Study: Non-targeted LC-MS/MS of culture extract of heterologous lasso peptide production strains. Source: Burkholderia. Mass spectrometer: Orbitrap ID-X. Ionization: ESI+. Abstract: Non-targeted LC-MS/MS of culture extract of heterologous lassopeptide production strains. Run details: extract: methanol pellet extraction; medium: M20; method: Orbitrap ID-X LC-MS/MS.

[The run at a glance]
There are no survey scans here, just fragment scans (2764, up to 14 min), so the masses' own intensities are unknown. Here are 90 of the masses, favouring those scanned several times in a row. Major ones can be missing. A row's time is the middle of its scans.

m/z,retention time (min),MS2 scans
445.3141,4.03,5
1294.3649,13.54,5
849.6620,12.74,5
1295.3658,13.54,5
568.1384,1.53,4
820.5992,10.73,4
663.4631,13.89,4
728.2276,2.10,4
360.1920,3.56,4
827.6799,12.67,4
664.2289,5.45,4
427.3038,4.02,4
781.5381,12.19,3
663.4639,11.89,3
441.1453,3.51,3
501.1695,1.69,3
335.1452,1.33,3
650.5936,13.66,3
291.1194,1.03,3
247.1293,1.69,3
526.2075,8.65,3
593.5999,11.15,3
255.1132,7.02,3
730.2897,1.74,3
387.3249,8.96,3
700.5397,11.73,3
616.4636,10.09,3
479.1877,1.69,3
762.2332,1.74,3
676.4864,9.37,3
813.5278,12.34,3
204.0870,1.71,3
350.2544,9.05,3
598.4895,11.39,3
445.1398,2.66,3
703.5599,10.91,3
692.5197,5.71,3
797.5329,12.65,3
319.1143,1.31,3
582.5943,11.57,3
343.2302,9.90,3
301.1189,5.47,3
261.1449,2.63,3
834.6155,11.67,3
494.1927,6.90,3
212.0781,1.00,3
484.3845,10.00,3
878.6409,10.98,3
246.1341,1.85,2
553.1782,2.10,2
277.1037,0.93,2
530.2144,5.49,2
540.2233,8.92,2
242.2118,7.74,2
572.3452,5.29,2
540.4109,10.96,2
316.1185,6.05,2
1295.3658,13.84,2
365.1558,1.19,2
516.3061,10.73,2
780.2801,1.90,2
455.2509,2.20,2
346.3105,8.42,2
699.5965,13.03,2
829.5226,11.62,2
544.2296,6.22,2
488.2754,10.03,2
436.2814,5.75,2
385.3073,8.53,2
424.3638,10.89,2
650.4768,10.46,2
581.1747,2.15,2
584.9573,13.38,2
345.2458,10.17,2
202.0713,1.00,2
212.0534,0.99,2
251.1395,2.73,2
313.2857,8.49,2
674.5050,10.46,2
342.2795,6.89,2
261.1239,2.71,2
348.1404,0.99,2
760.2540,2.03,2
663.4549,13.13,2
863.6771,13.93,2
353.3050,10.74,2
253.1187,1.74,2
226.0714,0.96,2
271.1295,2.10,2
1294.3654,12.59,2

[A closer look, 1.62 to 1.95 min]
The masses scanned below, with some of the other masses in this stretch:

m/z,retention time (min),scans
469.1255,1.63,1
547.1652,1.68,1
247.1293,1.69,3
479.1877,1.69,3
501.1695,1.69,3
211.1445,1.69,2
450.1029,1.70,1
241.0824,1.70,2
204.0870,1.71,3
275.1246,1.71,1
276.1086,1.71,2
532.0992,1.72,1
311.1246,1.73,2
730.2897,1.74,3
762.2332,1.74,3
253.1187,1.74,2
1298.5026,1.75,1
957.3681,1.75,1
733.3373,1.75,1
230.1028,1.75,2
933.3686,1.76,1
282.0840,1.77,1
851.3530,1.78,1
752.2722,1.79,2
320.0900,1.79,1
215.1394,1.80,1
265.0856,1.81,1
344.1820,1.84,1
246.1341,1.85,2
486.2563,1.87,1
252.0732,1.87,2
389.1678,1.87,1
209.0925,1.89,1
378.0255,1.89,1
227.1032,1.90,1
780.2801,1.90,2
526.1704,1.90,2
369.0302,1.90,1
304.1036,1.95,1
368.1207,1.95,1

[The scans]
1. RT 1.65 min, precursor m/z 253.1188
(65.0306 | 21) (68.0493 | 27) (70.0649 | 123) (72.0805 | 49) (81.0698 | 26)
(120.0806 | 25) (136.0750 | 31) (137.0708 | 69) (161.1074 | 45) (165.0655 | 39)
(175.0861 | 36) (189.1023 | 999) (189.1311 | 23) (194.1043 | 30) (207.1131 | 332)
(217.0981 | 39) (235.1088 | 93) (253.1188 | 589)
Ion C12H17N2O4+, likely [M+H]+ of C12H16N2O4; structure open. Confidence 0.90.
Assigned peaks: 253.1188: C12H17N2O4+ (precursor) | 207.1131: C11H15N2O2+ loss of CH2O2 | 189.1023: C11H13N2O+ loss of CH2O2 + H2O | 161.1074: C10H13N2+ loss of C2H4O4 | 137.0708: C7H9N2O+ | 72.0805: C4H10N+ | 70.0649: C4H8N+
Candidates for C12H16N2O4 [M+H]+, with the chance of each: 13% 3-ethyl-2,5-pyrazinedipropanoic acid, CCc1nc(CCC(=O)O)cnc1CCC(=O)O | 3% O=C(O)C1=C(C2NCCCC2C(=O)O)NCC=C1 | 84% not listed

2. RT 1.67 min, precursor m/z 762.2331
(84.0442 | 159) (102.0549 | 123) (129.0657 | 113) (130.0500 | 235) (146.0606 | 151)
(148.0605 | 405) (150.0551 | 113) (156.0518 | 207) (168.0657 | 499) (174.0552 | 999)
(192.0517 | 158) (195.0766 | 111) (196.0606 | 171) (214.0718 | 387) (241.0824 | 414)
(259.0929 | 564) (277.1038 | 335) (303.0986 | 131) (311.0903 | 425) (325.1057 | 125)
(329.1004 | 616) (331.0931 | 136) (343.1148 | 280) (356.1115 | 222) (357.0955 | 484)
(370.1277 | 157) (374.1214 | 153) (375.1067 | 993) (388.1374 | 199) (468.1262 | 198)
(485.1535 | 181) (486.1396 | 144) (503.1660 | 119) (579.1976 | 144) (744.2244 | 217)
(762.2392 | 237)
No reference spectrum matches. No formula scored well. Small ions: 168.0657 C8H10NO3+, 130.0500 C5H8NO3+, 129.0657 C5H9N2O2+, 102.0549 C4H8NO2+, 84.0442 C4H6NO+. Commonly read as 84.0442 (glutamate or glutamine fragment), though other structures fit.

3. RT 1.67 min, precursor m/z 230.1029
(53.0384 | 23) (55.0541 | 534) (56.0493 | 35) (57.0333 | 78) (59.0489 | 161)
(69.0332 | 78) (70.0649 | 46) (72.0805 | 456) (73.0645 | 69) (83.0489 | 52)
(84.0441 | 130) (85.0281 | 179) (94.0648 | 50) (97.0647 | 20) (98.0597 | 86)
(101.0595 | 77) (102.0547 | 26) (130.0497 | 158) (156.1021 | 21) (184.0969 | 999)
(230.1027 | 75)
Ion C10H16NO5+, likely [M+H]+ of C10H15NO5; structure open. Confidence 0.80. Class: Carboxylic acids and derivatives.
Assigned peaks: 230.1027: C10H16NO5+ (precursor) | 184.0969: C9H14NO3+ loss of CH2O2 | 130.0497: C5H8NO3+ | 101.0595: C5H9O2+ | 98.0597: C5H8NO+ | 94.0648: C6H8N+ | 85.0281: C4H5O2+ | 84.0441: C4H6NO+ | 83.0489: C5H7O+ | 73.0645: C4H9O+ | 72.0805: C4H10N+ | 70.0649: C4H8N+ | 69.0332: C4H5O+ | 59.0489: C3H7O+ | 57.0333: C3H5O+ | 55.0541: C4H7+
Candidates for C10H15NO5 [M+H]+, with the chance of each: 16% CC(C)C(C(=O)O)N1C(=O)CCC1C(=O)O (in silico) | 5% CC(C)C(C(=O)O)N1CC(C(=O)O)CC1=O | 79% not listed

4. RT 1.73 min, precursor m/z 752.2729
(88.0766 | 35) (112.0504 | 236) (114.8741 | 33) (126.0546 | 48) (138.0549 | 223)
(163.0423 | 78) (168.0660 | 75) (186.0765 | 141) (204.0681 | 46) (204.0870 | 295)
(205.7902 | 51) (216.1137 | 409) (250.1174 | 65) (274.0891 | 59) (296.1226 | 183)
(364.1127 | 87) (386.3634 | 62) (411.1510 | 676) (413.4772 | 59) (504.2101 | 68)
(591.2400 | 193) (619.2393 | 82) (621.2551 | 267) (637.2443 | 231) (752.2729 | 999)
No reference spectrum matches. No formula scored well. Small ions: 168.0660 C8H10NO3+, 138.0549 C7H8NO2+, 112.0504 C4H6N3O+.

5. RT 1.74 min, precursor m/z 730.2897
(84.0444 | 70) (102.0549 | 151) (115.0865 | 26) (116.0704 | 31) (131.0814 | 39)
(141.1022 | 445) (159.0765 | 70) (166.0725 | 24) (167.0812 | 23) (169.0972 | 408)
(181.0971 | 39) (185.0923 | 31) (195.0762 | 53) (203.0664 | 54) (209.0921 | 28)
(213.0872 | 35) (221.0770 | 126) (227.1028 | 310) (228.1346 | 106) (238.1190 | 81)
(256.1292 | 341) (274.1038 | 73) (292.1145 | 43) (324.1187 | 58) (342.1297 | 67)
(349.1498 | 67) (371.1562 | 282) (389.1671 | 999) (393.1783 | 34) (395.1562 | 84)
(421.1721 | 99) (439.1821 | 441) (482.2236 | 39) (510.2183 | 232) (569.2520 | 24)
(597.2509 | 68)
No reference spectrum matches. Ranked ion formulas (unconfirmed): C28H48N3O19+ 0.09. Small ions: 169.0972 C8H13N2O2+, 159.0765 C6H11N2O3+, 141.1022 C7H13N2O+, 102.0549 C4H8NO2+, 84.0444 C4H6NO+.

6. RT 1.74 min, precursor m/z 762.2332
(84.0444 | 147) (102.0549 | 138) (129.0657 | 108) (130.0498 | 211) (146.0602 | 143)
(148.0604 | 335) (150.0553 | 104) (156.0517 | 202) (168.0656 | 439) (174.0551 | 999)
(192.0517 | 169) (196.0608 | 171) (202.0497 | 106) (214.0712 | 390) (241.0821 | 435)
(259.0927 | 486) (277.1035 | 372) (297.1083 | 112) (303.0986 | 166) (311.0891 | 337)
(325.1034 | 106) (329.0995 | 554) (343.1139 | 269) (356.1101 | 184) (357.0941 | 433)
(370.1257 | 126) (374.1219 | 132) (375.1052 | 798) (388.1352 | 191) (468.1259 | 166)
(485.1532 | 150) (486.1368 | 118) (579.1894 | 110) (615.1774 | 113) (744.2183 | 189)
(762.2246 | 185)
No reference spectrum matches. No formula scored well. Small ions: 168.0656 C8H10NO3+, 130.0498 C5H8NO3+, 129.0657 C5H9N2O2+, 102.0549 C4H8NO2+, 84.0444 C4H6NO+.

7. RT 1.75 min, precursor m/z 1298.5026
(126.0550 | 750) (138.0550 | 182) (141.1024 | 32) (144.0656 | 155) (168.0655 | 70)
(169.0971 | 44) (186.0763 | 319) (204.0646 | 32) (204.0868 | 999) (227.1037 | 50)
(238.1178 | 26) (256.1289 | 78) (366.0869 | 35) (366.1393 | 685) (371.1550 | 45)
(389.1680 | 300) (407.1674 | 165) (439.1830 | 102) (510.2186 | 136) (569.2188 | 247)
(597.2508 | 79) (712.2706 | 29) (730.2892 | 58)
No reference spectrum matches. No formula scored well. Small ions: 168.0655 C8H10NO3+, 144.0656 C6H10NO3+, 138.0550 C7H8NO2+, 126.0550 C6H8NO2+.

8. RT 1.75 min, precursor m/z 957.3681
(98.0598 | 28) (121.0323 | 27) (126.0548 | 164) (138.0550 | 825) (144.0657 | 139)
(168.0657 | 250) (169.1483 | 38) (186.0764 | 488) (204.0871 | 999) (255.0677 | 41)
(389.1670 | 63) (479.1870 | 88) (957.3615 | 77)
The ion is C38H61N4O24+. Confidence 0.90. Class: Organooxygen compounds.
Assigned peaks: 957.3615: C38H61N4O24+ (precursor) | 204.0871: C8H14NO5+ | 186.0764: C8H12NO4+ | 168.0657: C8H10NO3+ | 144.0657: C6H10NO3+ | 138.0550: C7H8NO2+ | 126.0548: C6H8NO2+
Candidates, with the chance of each: 27% CC(=O)NC1C(OC2C(CO)OC(OC3C(CO)OC(OC4C5COC(O5)C(NC(C)=O)C4OC(C)C(=O)O)C(NC(C)=O)C3O)C(NC(C)=O)C2OC(C)C(=O)O)OC(CO)C(O)C1O as [M+H]+ | 11% opyranose, CC(=O)NC1C(OC2C(CO)OC(OC3C(CO)OC(OC4C(CO)OC(O)C(NC(C)=O)C4OC(C)C(=O)O)C(NC(C)=O)C3O)C(NC(C)=O)C2OC(C)C(=O)O)OC(CO)C(O)C1O as [M+H-H2O]+ | 8% CC(=O)NC1C(O)OC(CO)C(OC2OC(CO)C(OC3OC(CO)C(OC4OC(CO)C(O)C(OC(C)C(=O)O)C4NC(C)=O)C(O)C3NC(C)=O)C(OC(C)C(=O)O)C2NC(C)=O)C1O as [M+H-H2O]+ | 54% not listed

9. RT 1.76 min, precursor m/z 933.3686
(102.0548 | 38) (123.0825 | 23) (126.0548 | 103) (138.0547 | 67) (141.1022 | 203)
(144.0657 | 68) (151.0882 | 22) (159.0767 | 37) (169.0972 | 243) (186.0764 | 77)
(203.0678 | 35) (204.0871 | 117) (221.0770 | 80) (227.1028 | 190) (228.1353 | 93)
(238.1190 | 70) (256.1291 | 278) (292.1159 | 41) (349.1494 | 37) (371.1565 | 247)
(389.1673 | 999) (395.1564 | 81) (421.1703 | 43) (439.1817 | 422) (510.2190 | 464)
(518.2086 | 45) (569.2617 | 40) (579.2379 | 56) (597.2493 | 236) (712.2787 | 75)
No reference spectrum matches. No formula scored well. Small ions: 169.0972 C8H13N2O2+, 144.0657 C6H10NO3+, 141.1022 C7H13N2O+, 126.0548 C6H8NO2+.

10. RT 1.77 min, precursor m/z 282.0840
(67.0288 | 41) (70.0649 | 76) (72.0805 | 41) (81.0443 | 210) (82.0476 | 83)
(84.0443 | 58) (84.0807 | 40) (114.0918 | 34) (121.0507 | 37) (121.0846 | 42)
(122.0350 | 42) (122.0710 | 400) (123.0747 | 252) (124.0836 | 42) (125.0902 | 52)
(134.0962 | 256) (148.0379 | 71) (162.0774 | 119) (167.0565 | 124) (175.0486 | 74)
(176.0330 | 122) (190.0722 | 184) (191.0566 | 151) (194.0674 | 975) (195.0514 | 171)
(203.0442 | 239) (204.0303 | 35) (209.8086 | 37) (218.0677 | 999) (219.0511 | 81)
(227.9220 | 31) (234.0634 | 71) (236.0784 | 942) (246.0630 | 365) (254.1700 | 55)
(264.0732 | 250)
Ion C10H12N5O5+, likely [M+H]+ of C10H11N5O5; structure open. Confidence 0.98.
Assigned peaks: 264.0732: C10H10N5O4+ loss of H2O | 246.0630: C10H8N5O3+ loss of 2 H2O | 236.0784: C9H10N5O3+ loss of CH2O2 | 219.0511: C9H7N4O3+ loss of CH5NO2 | 218.0677: C9H8N5O2+ loss of CH2O2 + H2O | 195.0514: C7H7N4O3+ loss of C3H5NO2 | 194.0674: C7H8N5O2+ loss of C3H4O3 | 191.0566: C8H7N4O2+ loss of C2H5NO3 | 190.0722: C8H8N5O+ loss of C2H4O4 | 176.0330: C7H4N4O2+• | 167.0565: C6H7N4O2+ | 162.0774: C7H8N5+ | 122.0710: C6H8N3+ | 122.0350: C5H4N3O+ | 84.0443: C4H6NO+ | 81.0443: C4H5N2+ | 70.0649: C4H8N+ | 67.0288: C3H3N2+

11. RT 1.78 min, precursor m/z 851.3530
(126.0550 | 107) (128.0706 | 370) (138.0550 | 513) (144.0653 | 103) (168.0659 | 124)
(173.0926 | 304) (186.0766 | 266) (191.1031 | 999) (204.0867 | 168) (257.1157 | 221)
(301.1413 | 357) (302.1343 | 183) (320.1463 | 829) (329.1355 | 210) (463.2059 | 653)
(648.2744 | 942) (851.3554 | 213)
Ion C34H55N6O19+, likely [M+H]+ of C34H54N6O19; structure open. Confidence 0.94. Class: Carboxylic acids and derivatives.
Assigned peaks: 851.3554: C34H55N6O19+ (precursor) | 302.1343: C12H20N3O6+ | 301.1413: C14H17N6O2+ | 257.1157: C14H15N3O2+• | 204.0867: C8H14NO5+ | 173.0926: C7H13N2O3+ | 168.0659: C8H10NO3+ | 144.0653: C6H10NO3+ | 138.0550: C7H8NO2+ | 128.0706: C6H10NO2+ | 126.0550: C6H8NO2+
Candidates for C34H54N6O19 [M+H]+, with the chance of each: 6% (NAG)(anNAM)-Aem, CC(=O)NC1C(OC2C3COC(O3)C(NC(C)=O)C2OC(C)C(=O)NC(C)C(=O)NC(CCC(=O)NC(CCCC(N)C(=O)O)C(=O)O)C(=O)O)OC(CO)C(O)C1O | 5% CC(=O)NC1C(OC2C3COC(O3)C(NC(C)=O)C2OC(C)C(=O)NC(C)C(=O)NC(CCC(=O)O)C(=O)NC(CCCC(N)C(=O)O)C(=O)O)OC(CO)C(O)C1O | 89% not listed

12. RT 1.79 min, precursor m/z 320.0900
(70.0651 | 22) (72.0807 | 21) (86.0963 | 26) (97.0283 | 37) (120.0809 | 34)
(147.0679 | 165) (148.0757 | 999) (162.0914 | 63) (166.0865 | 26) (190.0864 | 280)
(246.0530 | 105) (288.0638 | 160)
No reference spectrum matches. Ranked ion formulas (unconfirmed): C17H13F3NO2+ 0.39. Precursor loses CH4O to 288.0638.

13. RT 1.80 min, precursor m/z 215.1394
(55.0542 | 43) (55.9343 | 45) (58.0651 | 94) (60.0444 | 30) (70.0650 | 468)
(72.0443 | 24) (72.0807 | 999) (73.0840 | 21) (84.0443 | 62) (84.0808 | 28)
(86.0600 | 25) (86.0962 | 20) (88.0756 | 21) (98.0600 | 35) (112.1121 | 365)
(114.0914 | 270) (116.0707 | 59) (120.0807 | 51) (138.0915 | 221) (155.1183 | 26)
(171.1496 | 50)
Ion C10H19N2O3+, likely [M+H]+ of C10H18N2O3; structure open. Confidence 0.95. Class: Carboxylic acids and derivatives.
Assigned peaks: 171.1496: C9H19N2O+ loss of CO2 | 138.0915: C8H12NO+ loss of C2H7NO2 | 120.0807: C8H10N+ | 116.0707: C5H10NO2+ loss of C5H9NO | 114.0914: C6H12NO+ | 112.1121: C7H14N+ | 84.0443: C4H6NO+ | 72.0807: C4H10N+ | 70.0650: C4H8N+ | 58.0651: C3H8N+ | 55.0542: C4H7+
Candidates for C10H18N2O3 [M+H]+, with the chance of each: 46% prop-2-enyl N-(4-acetamidobutyl)carbamate, C=CCOC(=O)NCCCCNC(C)=O | 3% CC(=O)NCCCCNC(C)=CC(=O)O (in silico) | 51% not listed

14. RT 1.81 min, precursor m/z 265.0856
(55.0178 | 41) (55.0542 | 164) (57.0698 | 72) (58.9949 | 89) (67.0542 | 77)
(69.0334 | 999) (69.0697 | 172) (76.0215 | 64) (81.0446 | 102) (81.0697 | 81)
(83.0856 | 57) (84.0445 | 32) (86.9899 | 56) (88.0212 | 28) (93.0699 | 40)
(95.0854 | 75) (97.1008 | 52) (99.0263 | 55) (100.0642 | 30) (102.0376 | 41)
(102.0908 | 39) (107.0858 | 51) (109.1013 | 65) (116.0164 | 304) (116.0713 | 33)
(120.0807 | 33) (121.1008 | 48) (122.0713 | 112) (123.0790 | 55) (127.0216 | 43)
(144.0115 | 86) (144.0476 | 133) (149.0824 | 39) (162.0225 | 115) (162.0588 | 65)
Best ion formula, uncertain: C9H17N2O5S+. This spectrum alone may not be enough to confirm it. Confidence 0.61.
Assigned peaks: 162.0588: C6H12NO2S+ | 162.0225: C5H8NO3S+ | 144.0476: C6H10NOS+ | 144.0115: C5H6NO2S+ | 127.0216: C6H7OS+ | 121.1008: C9H13+ | 116.0164: C4H6NOS+ | 109.1013: C8H13+ | 107.0858: C8H11+ | 102.0376: C4H8NS+ | 99.0263: C5H7S+ | 97.1008: C7H13+ | 95.0854: C7H11+ | 93.0699: C7H9+ | 86.9899: C3H3OS+ | 83.0856: C6H11+ | 81.0697: C6H9+ | 81.0446: C4H5N2+ | 76.0215: C2H6NS+ | 69.0697: C5H9+ | 69.0334: C4H5O+ | 67.0542: C5H7+ | 58.9949: C2H3S+ | 57.0698: C4H9+ | 55.0542: C4H7+ | 55.0178: C3H3O+
Candidates for C9H16N2O5S [M+H]+, with the chance of each: 21% CSCCC(NC(=O)CC(N)C(=O)O)C(=O)O | 7% Asp-Met, CSCCC(NC(=O)C(N)CC(=O)O)C(=O)O | 3% Methionyl-Aspartate, CSCCC(N)C(=O)NC(CC(=O)O)C(=O)O | 69% not listed

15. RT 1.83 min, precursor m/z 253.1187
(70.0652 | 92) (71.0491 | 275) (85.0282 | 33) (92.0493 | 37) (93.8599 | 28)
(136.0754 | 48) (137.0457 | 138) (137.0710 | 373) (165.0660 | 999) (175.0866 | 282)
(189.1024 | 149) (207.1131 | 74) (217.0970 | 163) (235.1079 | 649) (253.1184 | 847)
Ion C12H17N2O4+, likely [M+H]+ of C12H16N2O4; structure open. Confidence 0.81.
Assigned peaks: 253.1184: C12H17N2O4+ (precursor) | 235.1079: C12H15N2O3+ loss of H2O | 217.0970: C12H13N2O2+ loss of 2 H2O | 207.1131: C11H15N2O2+ loss of CH2O2 | 189.1024: C11H13N2O+ loss of CH2O2 + H2O | 175.0866: C10H11N2O+ loss of C2H6O3 | 165.0660: C8H9N2O2+ loss of C4H8O2 | 137.0710: C7H9N2O+ | 136.0754: C8H10NO+ | 71.0491: C4H7O+ | 70.0652: C4H8N+

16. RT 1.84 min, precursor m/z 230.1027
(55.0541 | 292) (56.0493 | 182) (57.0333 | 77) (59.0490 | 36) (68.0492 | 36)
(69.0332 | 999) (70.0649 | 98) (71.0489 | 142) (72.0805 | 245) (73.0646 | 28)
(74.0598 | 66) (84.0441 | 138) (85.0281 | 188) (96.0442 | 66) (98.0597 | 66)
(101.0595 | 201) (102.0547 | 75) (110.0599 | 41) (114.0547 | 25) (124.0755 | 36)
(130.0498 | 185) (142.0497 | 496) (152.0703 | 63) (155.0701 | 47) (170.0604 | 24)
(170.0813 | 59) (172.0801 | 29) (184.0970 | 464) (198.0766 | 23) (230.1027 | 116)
The ion is C10H16NO5+. Confidence 1.00.
Assigned peaks: 230.1027: C10H16NO5+ (precursor) | 184.0970: C9H14NO3+ loss of CH2O2 | 170.0813: C8H12NO3+ loss of C2H4O2 | 155.0701: C8H11O3+ loss of C2H5NO2 | 152.0703: C8H10NO2+ loss of C2H6O3 | 142.0497: C6H8NO3+ loss of C4H8O2 | 130.0498: C5H8NO3+ | 110.0599: C6H8NO+ | 102.0547: C4H8NO2+ | 101.0595: C5H9O2+ | 98.0597: C5H8NO+ | 96.0442: C5H6NO+ | 85.0281: C4H5O2+ | 84.0441: C4H6NO+ | 74.0598: C3H8NO+ | 72.0805: C4H10N+ | 71.0489: C4H7O+ | 70.0649: C4H8N+ | 69.0332: C4H5O+ | 57.0333: C3H5O+ | 56.0493: C3H6N+ | 55.0541: C4H7+

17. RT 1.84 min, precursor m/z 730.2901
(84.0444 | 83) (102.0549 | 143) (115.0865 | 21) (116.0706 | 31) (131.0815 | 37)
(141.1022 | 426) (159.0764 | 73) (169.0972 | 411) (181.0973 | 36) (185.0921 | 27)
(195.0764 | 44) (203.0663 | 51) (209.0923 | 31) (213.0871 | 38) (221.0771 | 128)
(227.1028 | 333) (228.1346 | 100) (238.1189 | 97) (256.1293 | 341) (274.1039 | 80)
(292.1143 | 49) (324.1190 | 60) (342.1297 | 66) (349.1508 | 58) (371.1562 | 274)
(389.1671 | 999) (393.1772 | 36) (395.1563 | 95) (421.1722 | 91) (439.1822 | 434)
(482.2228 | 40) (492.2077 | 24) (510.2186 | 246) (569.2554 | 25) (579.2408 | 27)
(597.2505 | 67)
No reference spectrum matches. No formula scored well. Small ions: 169.0972 C8H13N2O2+, 159.0764 C6H11N2O3+, 141.1022 C7H13N2O+, 102.0549 C4H8NO2+, 84.0444 C4H6NO+.

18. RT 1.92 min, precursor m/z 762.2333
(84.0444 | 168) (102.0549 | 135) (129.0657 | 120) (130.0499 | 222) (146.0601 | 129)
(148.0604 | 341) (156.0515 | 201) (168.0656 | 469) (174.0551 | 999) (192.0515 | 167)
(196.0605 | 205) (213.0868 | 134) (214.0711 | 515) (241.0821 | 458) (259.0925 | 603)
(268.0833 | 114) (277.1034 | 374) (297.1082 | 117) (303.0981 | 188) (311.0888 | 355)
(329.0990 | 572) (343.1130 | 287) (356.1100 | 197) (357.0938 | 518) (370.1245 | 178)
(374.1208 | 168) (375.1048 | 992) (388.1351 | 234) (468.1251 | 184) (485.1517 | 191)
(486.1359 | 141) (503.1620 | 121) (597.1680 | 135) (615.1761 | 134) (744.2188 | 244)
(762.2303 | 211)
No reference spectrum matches. No formula scored well. Precursor loses H2O to 744.2188. Small ions: 168.0656 C8H10NO3+, 130.0499 C5H8NO3+, 129.0657 C5H9N2O2+, 102.0549 C4H8NO2+, 84.0444 C4H6NO+. Commonly read as 84.0444 (glutamate or glutamine fragment), though other structures fit.

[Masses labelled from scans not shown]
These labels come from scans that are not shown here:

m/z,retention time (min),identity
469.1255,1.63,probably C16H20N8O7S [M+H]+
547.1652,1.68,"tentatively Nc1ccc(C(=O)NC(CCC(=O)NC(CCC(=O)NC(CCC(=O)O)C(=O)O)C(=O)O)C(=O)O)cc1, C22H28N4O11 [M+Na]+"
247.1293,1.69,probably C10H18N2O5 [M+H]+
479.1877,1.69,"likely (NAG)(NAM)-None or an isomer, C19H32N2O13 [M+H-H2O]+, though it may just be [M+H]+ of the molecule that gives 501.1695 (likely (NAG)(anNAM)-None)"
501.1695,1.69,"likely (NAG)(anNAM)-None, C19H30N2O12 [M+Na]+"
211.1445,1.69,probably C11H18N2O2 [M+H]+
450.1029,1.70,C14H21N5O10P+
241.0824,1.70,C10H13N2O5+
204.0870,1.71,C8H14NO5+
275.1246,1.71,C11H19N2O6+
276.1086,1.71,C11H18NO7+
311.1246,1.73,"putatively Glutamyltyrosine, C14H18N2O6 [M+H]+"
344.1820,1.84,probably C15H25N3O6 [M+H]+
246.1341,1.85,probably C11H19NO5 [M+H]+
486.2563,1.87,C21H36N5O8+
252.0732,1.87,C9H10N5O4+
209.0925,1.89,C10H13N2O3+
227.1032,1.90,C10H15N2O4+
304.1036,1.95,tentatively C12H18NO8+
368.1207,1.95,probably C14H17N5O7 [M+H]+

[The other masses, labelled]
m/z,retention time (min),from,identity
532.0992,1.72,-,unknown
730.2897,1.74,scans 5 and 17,unknown
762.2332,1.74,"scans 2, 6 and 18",unknown
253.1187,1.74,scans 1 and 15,probably C12H16N2O4 [M+H]+
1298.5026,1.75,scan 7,unknown
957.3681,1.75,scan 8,C38H61N4O24+
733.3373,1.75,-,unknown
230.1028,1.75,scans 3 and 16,probably C10H15NO5 [M+H]+
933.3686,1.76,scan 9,unknown
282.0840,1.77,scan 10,probably C10H11N5O5 [M+H]+
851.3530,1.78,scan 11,probably C34H54N6O19 [M+H]+
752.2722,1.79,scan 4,unknown
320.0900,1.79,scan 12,unknown
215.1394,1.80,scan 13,probably C10H18N2O3 [M+H]+
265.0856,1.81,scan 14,tentatively C9H17N2O5S+
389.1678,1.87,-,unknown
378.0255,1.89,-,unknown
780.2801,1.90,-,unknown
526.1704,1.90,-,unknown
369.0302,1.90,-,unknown